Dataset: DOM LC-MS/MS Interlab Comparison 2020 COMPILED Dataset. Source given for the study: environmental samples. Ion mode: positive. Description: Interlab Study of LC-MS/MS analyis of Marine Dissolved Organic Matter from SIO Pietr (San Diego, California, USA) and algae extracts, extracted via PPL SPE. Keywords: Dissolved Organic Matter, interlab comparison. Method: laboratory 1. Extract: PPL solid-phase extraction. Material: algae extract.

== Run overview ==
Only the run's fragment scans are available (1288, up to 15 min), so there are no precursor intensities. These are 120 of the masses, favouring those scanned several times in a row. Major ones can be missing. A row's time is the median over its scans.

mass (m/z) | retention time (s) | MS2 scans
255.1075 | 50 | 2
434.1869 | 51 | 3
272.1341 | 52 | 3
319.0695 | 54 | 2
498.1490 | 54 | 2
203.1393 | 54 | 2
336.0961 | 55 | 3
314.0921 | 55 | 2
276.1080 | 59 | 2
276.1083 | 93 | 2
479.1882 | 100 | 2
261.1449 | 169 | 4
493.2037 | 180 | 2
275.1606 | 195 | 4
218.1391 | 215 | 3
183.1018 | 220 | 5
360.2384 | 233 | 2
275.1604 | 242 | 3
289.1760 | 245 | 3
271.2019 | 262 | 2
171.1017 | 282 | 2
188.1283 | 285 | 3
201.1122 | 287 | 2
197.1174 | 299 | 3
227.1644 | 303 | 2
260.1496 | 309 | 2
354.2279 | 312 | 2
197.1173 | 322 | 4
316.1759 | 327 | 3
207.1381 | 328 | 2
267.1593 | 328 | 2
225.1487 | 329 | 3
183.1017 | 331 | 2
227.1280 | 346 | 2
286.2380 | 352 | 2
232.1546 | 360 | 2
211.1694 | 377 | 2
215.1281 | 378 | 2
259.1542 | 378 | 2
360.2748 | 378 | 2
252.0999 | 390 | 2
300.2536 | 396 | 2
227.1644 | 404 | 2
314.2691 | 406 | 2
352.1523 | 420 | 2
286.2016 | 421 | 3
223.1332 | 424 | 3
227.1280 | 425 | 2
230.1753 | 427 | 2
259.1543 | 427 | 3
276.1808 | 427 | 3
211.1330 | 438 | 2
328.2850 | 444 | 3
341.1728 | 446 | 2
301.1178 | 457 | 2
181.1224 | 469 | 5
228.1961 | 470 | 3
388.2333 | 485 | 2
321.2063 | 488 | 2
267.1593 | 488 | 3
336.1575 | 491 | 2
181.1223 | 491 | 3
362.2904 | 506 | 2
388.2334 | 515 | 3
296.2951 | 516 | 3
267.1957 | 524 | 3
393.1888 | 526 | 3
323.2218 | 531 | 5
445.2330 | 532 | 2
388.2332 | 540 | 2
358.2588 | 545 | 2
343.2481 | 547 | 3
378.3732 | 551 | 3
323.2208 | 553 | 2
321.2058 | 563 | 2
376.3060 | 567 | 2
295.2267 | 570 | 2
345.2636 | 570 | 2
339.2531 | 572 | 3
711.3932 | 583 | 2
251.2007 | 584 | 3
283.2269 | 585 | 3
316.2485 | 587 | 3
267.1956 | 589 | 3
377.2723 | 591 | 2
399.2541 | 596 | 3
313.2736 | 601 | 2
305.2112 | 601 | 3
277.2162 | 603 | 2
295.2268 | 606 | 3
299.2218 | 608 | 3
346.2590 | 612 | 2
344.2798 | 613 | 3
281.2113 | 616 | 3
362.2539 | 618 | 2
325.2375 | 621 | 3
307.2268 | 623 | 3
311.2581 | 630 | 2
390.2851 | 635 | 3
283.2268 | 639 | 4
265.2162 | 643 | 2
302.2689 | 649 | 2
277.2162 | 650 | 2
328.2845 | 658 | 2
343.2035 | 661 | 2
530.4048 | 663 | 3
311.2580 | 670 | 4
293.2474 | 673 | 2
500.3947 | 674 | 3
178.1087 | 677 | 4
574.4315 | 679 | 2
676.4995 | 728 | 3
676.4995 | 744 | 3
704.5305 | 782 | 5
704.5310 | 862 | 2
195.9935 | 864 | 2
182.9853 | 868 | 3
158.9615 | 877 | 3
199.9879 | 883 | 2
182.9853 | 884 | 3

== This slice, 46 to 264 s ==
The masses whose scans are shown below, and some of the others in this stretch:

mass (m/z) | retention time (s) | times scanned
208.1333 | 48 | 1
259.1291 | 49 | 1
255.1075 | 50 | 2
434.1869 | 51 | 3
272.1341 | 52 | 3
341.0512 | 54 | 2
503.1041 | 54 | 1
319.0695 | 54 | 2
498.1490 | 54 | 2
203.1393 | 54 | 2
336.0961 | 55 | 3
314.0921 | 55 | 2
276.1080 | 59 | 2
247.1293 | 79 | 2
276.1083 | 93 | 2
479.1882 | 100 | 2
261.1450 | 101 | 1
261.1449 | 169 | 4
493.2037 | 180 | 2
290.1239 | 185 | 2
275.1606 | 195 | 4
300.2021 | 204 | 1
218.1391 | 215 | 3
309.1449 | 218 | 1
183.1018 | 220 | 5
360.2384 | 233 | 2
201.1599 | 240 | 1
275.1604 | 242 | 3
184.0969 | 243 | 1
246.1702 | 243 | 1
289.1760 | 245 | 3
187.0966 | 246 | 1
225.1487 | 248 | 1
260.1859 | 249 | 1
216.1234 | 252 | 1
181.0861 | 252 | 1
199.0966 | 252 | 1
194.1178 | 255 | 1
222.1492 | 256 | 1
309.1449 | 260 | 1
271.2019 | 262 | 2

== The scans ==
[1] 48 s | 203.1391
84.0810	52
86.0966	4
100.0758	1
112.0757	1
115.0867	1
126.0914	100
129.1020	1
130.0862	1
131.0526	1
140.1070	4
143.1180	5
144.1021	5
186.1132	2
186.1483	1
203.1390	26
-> Ion formula C9H19N2O3+; adduct and structure open. (p = 1.00).
Peak assignments: 203.1390: C9H19N2O3+ (precursor); 144.1021: C7H14NO2+ loss of C2H5NO; 143.1180: C7H15N2O+ loss of C2H4O2; 126.0914: C7H12NO+ loss of C2H7NO2; 84.0810: C5H10N+

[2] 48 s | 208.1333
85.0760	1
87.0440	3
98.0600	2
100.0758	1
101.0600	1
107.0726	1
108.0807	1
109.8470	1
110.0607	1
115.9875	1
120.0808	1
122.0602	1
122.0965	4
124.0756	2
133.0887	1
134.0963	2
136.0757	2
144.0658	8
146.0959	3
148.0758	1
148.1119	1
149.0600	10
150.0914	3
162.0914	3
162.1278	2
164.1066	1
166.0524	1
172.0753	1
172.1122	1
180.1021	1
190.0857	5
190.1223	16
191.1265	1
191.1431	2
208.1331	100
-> Ion formula C12H18NO2+; adduct and structure open. (p = 0.99).
Peak assignments: 208.1331: C12H18NO2+ (precursor); 190.1223: C12H16NO+ loss of H2O; 180.1021: C10H14NO2+ loss of C2H4; 172.1122: C12H14N+ loss of 2 H2O; 164.1066: C10H14NO+ loss of C2H4O; 162.1278: C11H16N+ loss of CH2O2; 162.0914: C10H12NO+ loss of C2H6O; 150.0914: C9H12NO+ loss of C3H6O; 149.0600: C9H9O2+ loss of C3H9N; 148.1119: C10H14N+ loss of C2H4O2; 148.0758: C9H10NO+ loss of C3H8O; 146.0959: C10H12N+ loss of C2H6O2; 136.0757: C8H10NO+ loss of C4H8O; 134.0963: C9H12N+ loss of C3H6O2; 124.0756: C7H10NO+ loss of C5H8O; 122.0965: C8H12N+ loss of C4H6O2; 122.0602: C7H8NO+ loss of C5H10O; 120.0808: C8H10N+ loss of C4H8O2; 108.0807: C7H10N+; 101.0600: C5H9O2+; 100.0758: C5H10NO+; 98.0600: C5H8NO+; 87.0440: C4H7O2+

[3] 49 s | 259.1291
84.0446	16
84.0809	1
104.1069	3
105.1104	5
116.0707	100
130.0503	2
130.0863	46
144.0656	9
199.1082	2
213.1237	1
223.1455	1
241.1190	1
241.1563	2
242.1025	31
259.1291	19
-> Ion C11H19N2O5+, likely [M+H]+ of C11H18N2O5; structure open. (p = 0.97). Class: Carboxylic acids and derivatives.
Peak assignments: 259.1291: C11H19N2O5+ (precursor); 242.1025: C11H16NO5+ loss of NH3; 144.0656: C6H10NO3+; 130.0863: C6H12NO2+; 116.0707: C5H10NO2+; 84.0446: C4H6NO+

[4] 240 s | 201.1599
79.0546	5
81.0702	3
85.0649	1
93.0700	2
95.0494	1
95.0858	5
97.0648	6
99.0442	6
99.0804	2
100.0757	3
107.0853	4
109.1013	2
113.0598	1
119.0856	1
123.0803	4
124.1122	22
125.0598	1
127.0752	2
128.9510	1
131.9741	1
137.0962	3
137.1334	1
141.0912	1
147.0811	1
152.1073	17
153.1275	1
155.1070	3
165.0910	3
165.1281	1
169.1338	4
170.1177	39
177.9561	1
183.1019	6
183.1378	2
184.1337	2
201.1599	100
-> Ion formula C10H21N2O2+; adduct and structure open. (p = 0.97).
Peak assignments: 201.1599: C10H21N2O2+ (precursor); 184.1337: C10H18NO2+ loss of NH3; 170.1177: C9H16NO2+ loss of CH5N; 169.1338: C9H17N2O+ loss of CH4O; 155.1070: C9H15O2+ loss of CH6N2; 152.1073: C9H14NO+; 137.0962: C9H13O+; 127.0752: C7H11O2+ loss of C3H10N2; 124.1122: C8H14N+ loss of C2H7NO2; 123.0803: C8H11O+; 109.1013: C8H13+ loss of C2H8N2O2; 107.0853: C8H11+; 100.0757: C5H10NO+; 99.0804: C6H11O+; 99.0442: C5H7O2+; 97.0648: C6H9O+; 95.0858: C7H11+; 93.0700: C7H9+; 81.0702: C6H9+; 79.0546: C6H7+

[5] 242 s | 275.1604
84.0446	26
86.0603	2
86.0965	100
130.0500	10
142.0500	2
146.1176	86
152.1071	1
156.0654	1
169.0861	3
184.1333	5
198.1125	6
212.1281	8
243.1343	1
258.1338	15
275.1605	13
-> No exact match. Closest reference: gamma-Glutamylleucine, CC(C)CC(NC(=O)CCC(N)C(=O)O)C(=O)O ([M+H]+ 261.1445), shifted by +14.0157 (+CH2). 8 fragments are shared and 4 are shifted. Formula C12H22N2O5, [M+H]+. Most simply one more CH2 (methylated form or homolog), position undetermined.
Peak assignments: 275.1605: C12H23N2O5+ (precursor); 258.1338: C12H20NO5+ loss of NH3; 243.1343: C11H19N2O4+ loss of CH4O; 212.1281: C11H18NO3+ loss of CH5NO2; 198.1125: C10H16NO3+ loss of C2H7NO2; 184.1333: C10H18NO2+ loss of C2H5NO3; 169.0861: C9H13O3+; 156.0654: C7H10NO3+; 152.1071: C9H14NO+; 146.1176: C7H16NO2+; 142.0500: C6H8NO3+; 130.0500: C5H8NO3+; 86.0965: C5H12N+; 86.0603: C4H8NO+; 84.0446: C4H6NO+

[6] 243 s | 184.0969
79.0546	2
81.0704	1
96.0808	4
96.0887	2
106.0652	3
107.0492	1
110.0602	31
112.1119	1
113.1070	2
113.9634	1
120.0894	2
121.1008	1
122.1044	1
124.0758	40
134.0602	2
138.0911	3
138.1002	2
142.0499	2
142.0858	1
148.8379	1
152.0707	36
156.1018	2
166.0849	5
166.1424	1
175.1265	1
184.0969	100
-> Ion C9H14NO3+, likely [M+H]+ of C9H13NO3; structure open. (p = 0.81).
Peak assignments: 184.0969: C9H14NO3+ (precursor); 156.1018: C8H14NO2+ loss of CO; 152.0707: C8H10NO2+ loss of CH4O; 142.0499: C6H8NO3+ loss of C3H6; 138.0911: C8H12NO+ loss of CH2O2; 134.0602: C8H8NO+; 124.0758: C7H10NO+ loss of C2H4O2; 110.0602: C6H8NO+ loss of C3H6O2; 106.0652: C7H8N+ loss of C2H6O3; 96.0808: C6H10N+ loss of C3H4O3; 79.0546: C6H7+

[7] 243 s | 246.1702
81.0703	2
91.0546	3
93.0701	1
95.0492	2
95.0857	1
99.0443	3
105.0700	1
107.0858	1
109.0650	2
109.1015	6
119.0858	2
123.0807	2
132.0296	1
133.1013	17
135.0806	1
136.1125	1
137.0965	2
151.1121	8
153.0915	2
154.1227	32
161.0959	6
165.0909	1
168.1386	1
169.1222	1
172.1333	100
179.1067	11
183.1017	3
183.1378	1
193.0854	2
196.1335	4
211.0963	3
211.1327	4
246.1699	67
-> Ion formula C12H24NO4+; adduct and structure open. (p = 0.99).
Peak assignments: 246.1699: C12H24NO4+ (precursor); 211.1327: C12H19O3+ loss of H2O + NH3; 196.1335: C11H18NO2+; 179.1067: C11H15O2+; 172.1333: C9H18NO2+ loss of C3H6O2; 161.0959: C11H13O+; 154.1227: C9H16NO+ loss of C3H8O3; 151.1121: C10H15O+; 133.1013: C10H13+; 109.1015: C8H13+

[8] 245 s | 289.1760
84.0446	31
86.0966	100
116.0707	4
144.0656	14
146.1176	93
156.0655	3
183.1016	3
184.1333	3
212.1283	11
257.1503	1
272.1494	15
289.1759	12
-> Ion C13H25N2O5+, likely [M+H]+ of C13H24N2O5; structure open. (p = 1.00).
Possible structures for C13H24N2O5 [M+H]+ (probability): COC(=O)C(N)CCC(=O)NC(CC(C)C)C(=O)OC (in silico) 0.13; none of these 0.87
Peak assignments: 289.1759: C13H25N2O5+ (precursor); 272.1494: C13H22NO5+ loss of NH3; 212.1283: C11H18NO3+ loss of C2H7NO2; 146.1176: C7H16NO2+; 144.0656: C6H10NO3+; 86.0966: C5H12N+; 84.0446: C4H6NO+

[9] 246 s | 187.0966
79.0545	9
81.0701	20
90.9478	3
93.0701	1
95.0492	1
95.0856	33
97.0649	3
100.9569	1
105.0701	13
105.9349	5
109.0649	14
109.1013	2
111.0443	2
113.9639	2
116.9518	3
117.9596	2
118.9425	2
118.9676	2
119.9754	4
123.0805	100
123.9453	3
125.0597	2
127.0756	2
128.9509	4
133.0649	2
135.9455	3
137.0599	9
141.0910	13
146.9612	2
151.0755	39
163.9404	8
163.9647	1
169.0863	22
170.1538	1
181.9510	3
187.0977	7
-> Ion formula C9H15O4+; adduct and structure open. (p = 1.00).
Peak assignments: 187.0977: C9H15O4+ (precursor); 169.0863: C9H13O3+ loss of H2O; 151.0755: C9H11O2+ loss of 2 H2O; 141.0910: C8H13O2+ loss of CH2O2; 137.0599: C8H9O2+; 123.0805: C8H11O+ loss of CH2O2 + H2O; 109.0649: C7H9O+ loss of C2H6O3; 105.0701: C8H9+; 95.0856: C7H11+ loss of C2H4O4; 81.0701: C6H9+; 79.0545: C6H7+

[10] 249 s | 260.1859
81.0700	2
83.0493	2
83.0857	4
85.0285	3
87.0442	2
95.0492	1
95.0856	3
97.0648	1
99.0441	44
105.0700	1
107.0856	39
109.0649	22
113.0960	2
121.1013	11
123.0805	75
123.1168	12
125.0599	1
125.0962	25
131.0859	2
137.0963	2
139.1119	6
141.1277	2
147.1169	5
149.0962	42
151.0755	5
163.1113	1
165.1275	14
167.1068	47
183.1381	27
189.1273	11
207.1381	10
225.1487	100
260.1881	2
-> Ion formula C13H26NO4+; adduct and structure open. (p = 0.99).
Peak assignments: 260.1881: C13H26NO4+ (precursor); 225.1487: C13H21O3+ loss of H2O + NH3; 207.1381: C13H19O2+ loss of 2 H2O + NH3; 189.1273: C13H17O+; 183.1381: C11H19O2+ loss of C2H7NO2; 167.1068: C10H15O2+; 165.1275: C11H17O+; 149.0962: C10H13O+; 147.1169: C11H15+; 139.1119: C9H15O+; 125.0962: C8H13O+; 123.1168: C9H15+; 123.0805: C8H11O+; 109.0649: C7H9O+; 107.0856: C8H11+; 99.0441: C5H7O2+

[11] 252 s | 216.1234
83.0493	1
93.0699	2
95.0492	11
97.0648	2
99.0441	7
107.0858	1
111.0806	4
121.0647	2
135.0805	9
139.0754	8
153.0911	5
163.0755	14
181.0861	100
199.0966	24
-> Ion formula C10H18NO4+; adduct and structure open. (p = 1.00).
Peak assignments: 199.0966: C10H15O4+ loss of NH3; 181.0861: C10H13O3+ loss of H2O + NH3; 163.0755: C10H11O2+ loss of 2 H2O + NH3; 153.0911: C9H13O2+ loss of CH5NO2; 139.0754: C8H11O2+ loss of C2H7NO2; 135.0805: C9H11O+; 99.0441: C5H7O2+; 95.0492: C6H7O+

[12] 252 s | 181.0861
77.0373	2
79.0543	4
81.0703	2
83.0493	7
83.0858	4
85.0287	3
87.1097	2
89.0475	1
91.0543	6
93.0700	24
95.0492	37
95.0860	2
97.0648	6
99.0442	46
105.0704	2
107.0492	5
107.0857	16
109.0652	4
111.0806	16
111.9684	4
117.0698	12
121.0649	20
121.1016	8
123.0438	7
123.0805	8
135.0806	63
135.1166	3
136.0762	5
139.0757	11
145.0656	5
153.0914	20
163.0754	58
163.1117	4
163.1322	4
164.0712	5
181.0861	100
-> Ion formula C10H13O3+; adduct and structure open. Possibly formed in the source. (p = 1.00).
Peak assignments: 181.0861: C10H13O3+ (precursor); 163.0754: C10H11O2+ loss of H2O; 153.0914: C9H13O2+ loss of CO; 145.0656: C10H9O+ loss of 2 H2O; 139.0757: C8H11O2+ loss of C2H2O; 135.0806: C9H11O+ loss of CH2O2; 123.0805: C8H11O+ loss of C2H2O2; 123.0438: C7H7O2+ loss of C3H6O; 121.0649: C8H9O+ loss of C2H4O2; 117.0698: C9H9+ loss of CH2O2 + H2O; 111.0806: C7H11O+ loss of C3H2O2; 109.0652: C7H9O+ loss of C3H4O2; 107.0857: C8H11+ loss of C2H2O3; 107.0492: C7H7O+ loss of C3H6O2; 99.0442: C5H7O2+ loss of C5H6O; 97.0648: C6H9O+ loss of C4H4O2; 95.0492: C6H7O+ loss of C4H6O2; 93.0700: C7H9+ loss of C3H4O3; 91.0543: C7H7+ loss of C3H6O3; 85.0287: C4H5O2+ loss of C6H8O; 83.0858: C6H11+ loss of C4H2O3; 83.0493: C5H7O+ loss of C5H6O2; 79.0543: C6H7+

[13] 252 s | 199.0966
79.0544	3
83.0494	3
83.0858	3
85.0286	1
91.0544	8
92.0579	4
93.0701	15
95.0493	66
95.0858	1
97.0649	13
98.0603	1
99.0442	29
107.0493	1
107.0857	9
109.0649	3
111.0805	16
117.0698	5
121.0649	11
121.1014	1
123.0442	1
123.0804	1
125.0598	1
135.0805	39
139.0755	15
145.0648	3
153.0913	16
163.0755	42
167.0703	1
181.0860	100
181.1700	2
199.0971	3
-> Ion formula C10H15O4+; adduct and structure open. (p = 1.00).
Peak assignments: 199.0971: C10H15O4+ (precursor); 181.0860: C10H13O3+ loss of H2O; 163.0755: C10H11O2+ loss of 2 H2O; 153.0913: C9H13O2+ loss of CH2O2; 139.0755: C8H11O2+ loss of C2H4O2; 135.0805: C9H11O+ loss of CH2O2 + H2O; 121.0649: C8H9O+ loss of C2H6O3; 117.0698: C9H9+; 111.0805: C7H11O+ loss of C3H4O3; 107.0857: C8H11+ loss of C2H4O4; 99.0442: C5H7O2+; 97.0649: C6H9O+; 95.0493: C6H7O+; 93.0701: C7H9+; 91.0544: C7H7+

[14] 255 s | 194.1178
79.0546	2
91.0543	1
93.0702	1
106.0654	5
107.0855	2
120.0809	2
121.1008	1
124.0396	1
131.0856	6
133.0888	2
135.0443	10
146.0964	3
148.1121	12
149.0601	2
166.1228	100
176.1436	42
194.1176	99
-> Ion C11H16NO2+, likely [M+H]+ of C11H15NO2; structure open. (p = 0.97). Class: Pyridines and derivatives.
Peak assignments: 194.1176: C11H16NO2+ (precursor); 166.1228: C10H16NO+ loss of CO; 148.1121: C10H14N+ loss of CH2O2; 135.0443: C8H7O2+ loss of C3H9N; 131.0856: C10H11+ loss of CH5NO2; 106.0654: C7H8N+ loss of C4H8O2

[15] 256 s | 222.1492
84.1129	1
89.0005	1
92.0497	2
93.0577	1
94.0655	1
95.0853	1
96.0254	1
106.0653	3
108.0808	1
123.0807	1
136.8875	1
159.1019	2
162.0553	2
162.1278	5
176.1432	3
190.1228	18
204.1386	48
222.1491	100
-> Ion formula C13H20NO2+; adduct and structure open. (p = 0.99).
Peak assignments: 222.1491: C13H20NO2+ (precursor); 204.1386: C13H18NO+ loss of H2O; 190.1228: C12H16NO+ loss of CH4O; 176.1432: C12H18N+ loss of CH2O2; 162.1278: C11H16N+ loss of C2H4O2; 106.0653: C7H8N+

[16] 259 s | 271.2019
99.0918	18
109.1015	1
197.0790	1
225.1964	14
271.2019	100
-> Ion C14H27N2O3+, likely [M+H]+ of C14H26N2O3; structure open. (p = 0.85).
Peak assignments: 271.2019: C14H27N2O3+ (precursor); 225.1964: C13H25N2O+ loss of CH2O2; 109.1015: C8H13+; 99.0918: C5H11N2+

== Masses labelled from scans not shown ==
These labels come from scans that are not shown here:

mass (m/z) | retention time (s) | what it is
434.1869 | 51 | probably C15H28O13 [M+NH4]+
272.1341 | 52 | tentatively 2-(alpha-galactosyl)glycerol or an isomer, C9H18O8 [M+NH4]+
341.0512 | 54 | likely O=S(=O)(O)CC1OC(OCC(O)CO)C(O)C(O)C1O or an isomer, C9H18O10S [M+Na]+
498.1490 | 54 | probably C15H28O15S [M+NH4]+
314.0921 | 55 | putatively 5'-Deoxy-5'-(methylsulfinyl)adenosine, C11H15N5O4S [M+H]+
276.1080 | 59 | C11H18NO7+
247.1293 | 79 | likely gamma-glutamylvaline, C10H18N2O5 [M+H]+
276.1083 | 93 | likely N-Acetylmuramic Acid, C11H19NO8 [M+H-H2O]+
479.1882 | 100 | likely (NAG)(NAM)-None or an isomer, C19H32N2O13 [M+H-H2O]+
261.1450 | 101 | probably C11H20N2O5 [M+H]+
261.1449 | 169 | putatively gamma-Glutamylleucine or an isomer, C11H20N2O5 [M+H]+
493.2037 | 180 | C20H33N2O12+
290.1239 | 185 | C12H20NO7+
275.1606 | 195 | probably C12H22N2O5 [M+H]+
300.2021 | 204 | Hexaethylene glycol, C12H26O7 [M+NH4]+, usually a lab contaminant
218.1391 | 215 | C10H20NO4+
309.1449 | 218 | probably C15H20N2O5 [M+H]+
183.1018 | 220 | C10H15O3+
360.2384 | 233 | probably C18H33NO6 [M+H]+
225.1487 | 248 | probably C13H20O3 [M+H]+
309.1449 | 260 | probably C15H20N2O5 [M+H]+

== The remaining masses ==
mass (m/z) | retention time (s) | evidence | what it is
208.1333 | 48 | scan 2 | C12H18NO2+
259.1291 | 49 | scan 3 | probably C11H18N2O5 [M+H]+
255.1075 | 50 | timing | probably [M+H]+ of the molecule that gives 272.1341 (tentatively 2-(alpha-galactosyl)glycerol or an isomer)
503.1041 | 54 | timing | probably [M+Na]+ of the molecule that gives 498.1490 (C15H28O15S)
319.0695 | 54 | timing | probably [M+H]+ of the molecule that gives 341.0512 (likely O=S(=O)(O)CC1OC(OCC(O)CO)C(O)C(O)C1O or an isomer)
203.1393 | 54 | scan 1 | C9H19N2O3+
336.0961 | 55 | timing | probably [M+NH4]+ of the molecule that gives 341.0512 (likely O=S(=O)(O)CC1OC(OCC(O)CO)C(O)C(O)C1O or an isomer)
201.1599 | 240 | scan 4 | C10H21N2O2+
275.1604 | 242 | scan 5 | probably C12H22N2O5 [M+H]+
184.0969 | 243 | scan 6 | probably C9H13NO3 [M+H]+
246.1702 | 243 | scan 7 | C12H24NO4+
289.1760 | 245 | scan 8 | probably C13H24N2O5 [M+H]+
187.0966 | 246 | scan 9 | C9H15O4+
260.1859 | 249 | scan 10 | C13H26NO4+
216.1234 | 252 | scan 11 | C10H18NO4+
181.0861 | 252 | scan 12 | C10H13O3+
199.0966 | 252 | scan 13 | C10H15O4+
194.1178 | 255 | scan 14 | probably C11H15NO2 [M+H]+
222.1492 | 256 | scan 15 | C13H20NO2+
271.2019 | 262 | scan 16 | probably C14H26N2O3 [M+H]+

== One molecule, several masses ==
- At 52 s, 2 masses probably come from one molecule, tentatively 2-(alpha-galactosyl)glycerol or an isomer (C9H18O8): 272.1341 [M+NH4]+ and 255.1075 [M+H]+.
- At 54 s, 3 masses probably come from one molecule, likely O=S(=O)(O)CC1OC(OCC(O)CO)C(O)C(O)C1O or an isomer (C9H18O10S): 341.0512 [M+Na]+, 319.0695 [M+H]+ and 336.0961 [M+NH4]+.
- At 54 s, 2 masses probably come from one molecule, C15H28O15S: 498.1490 [M+NH4]+ and 503.1041 [M+Na]+.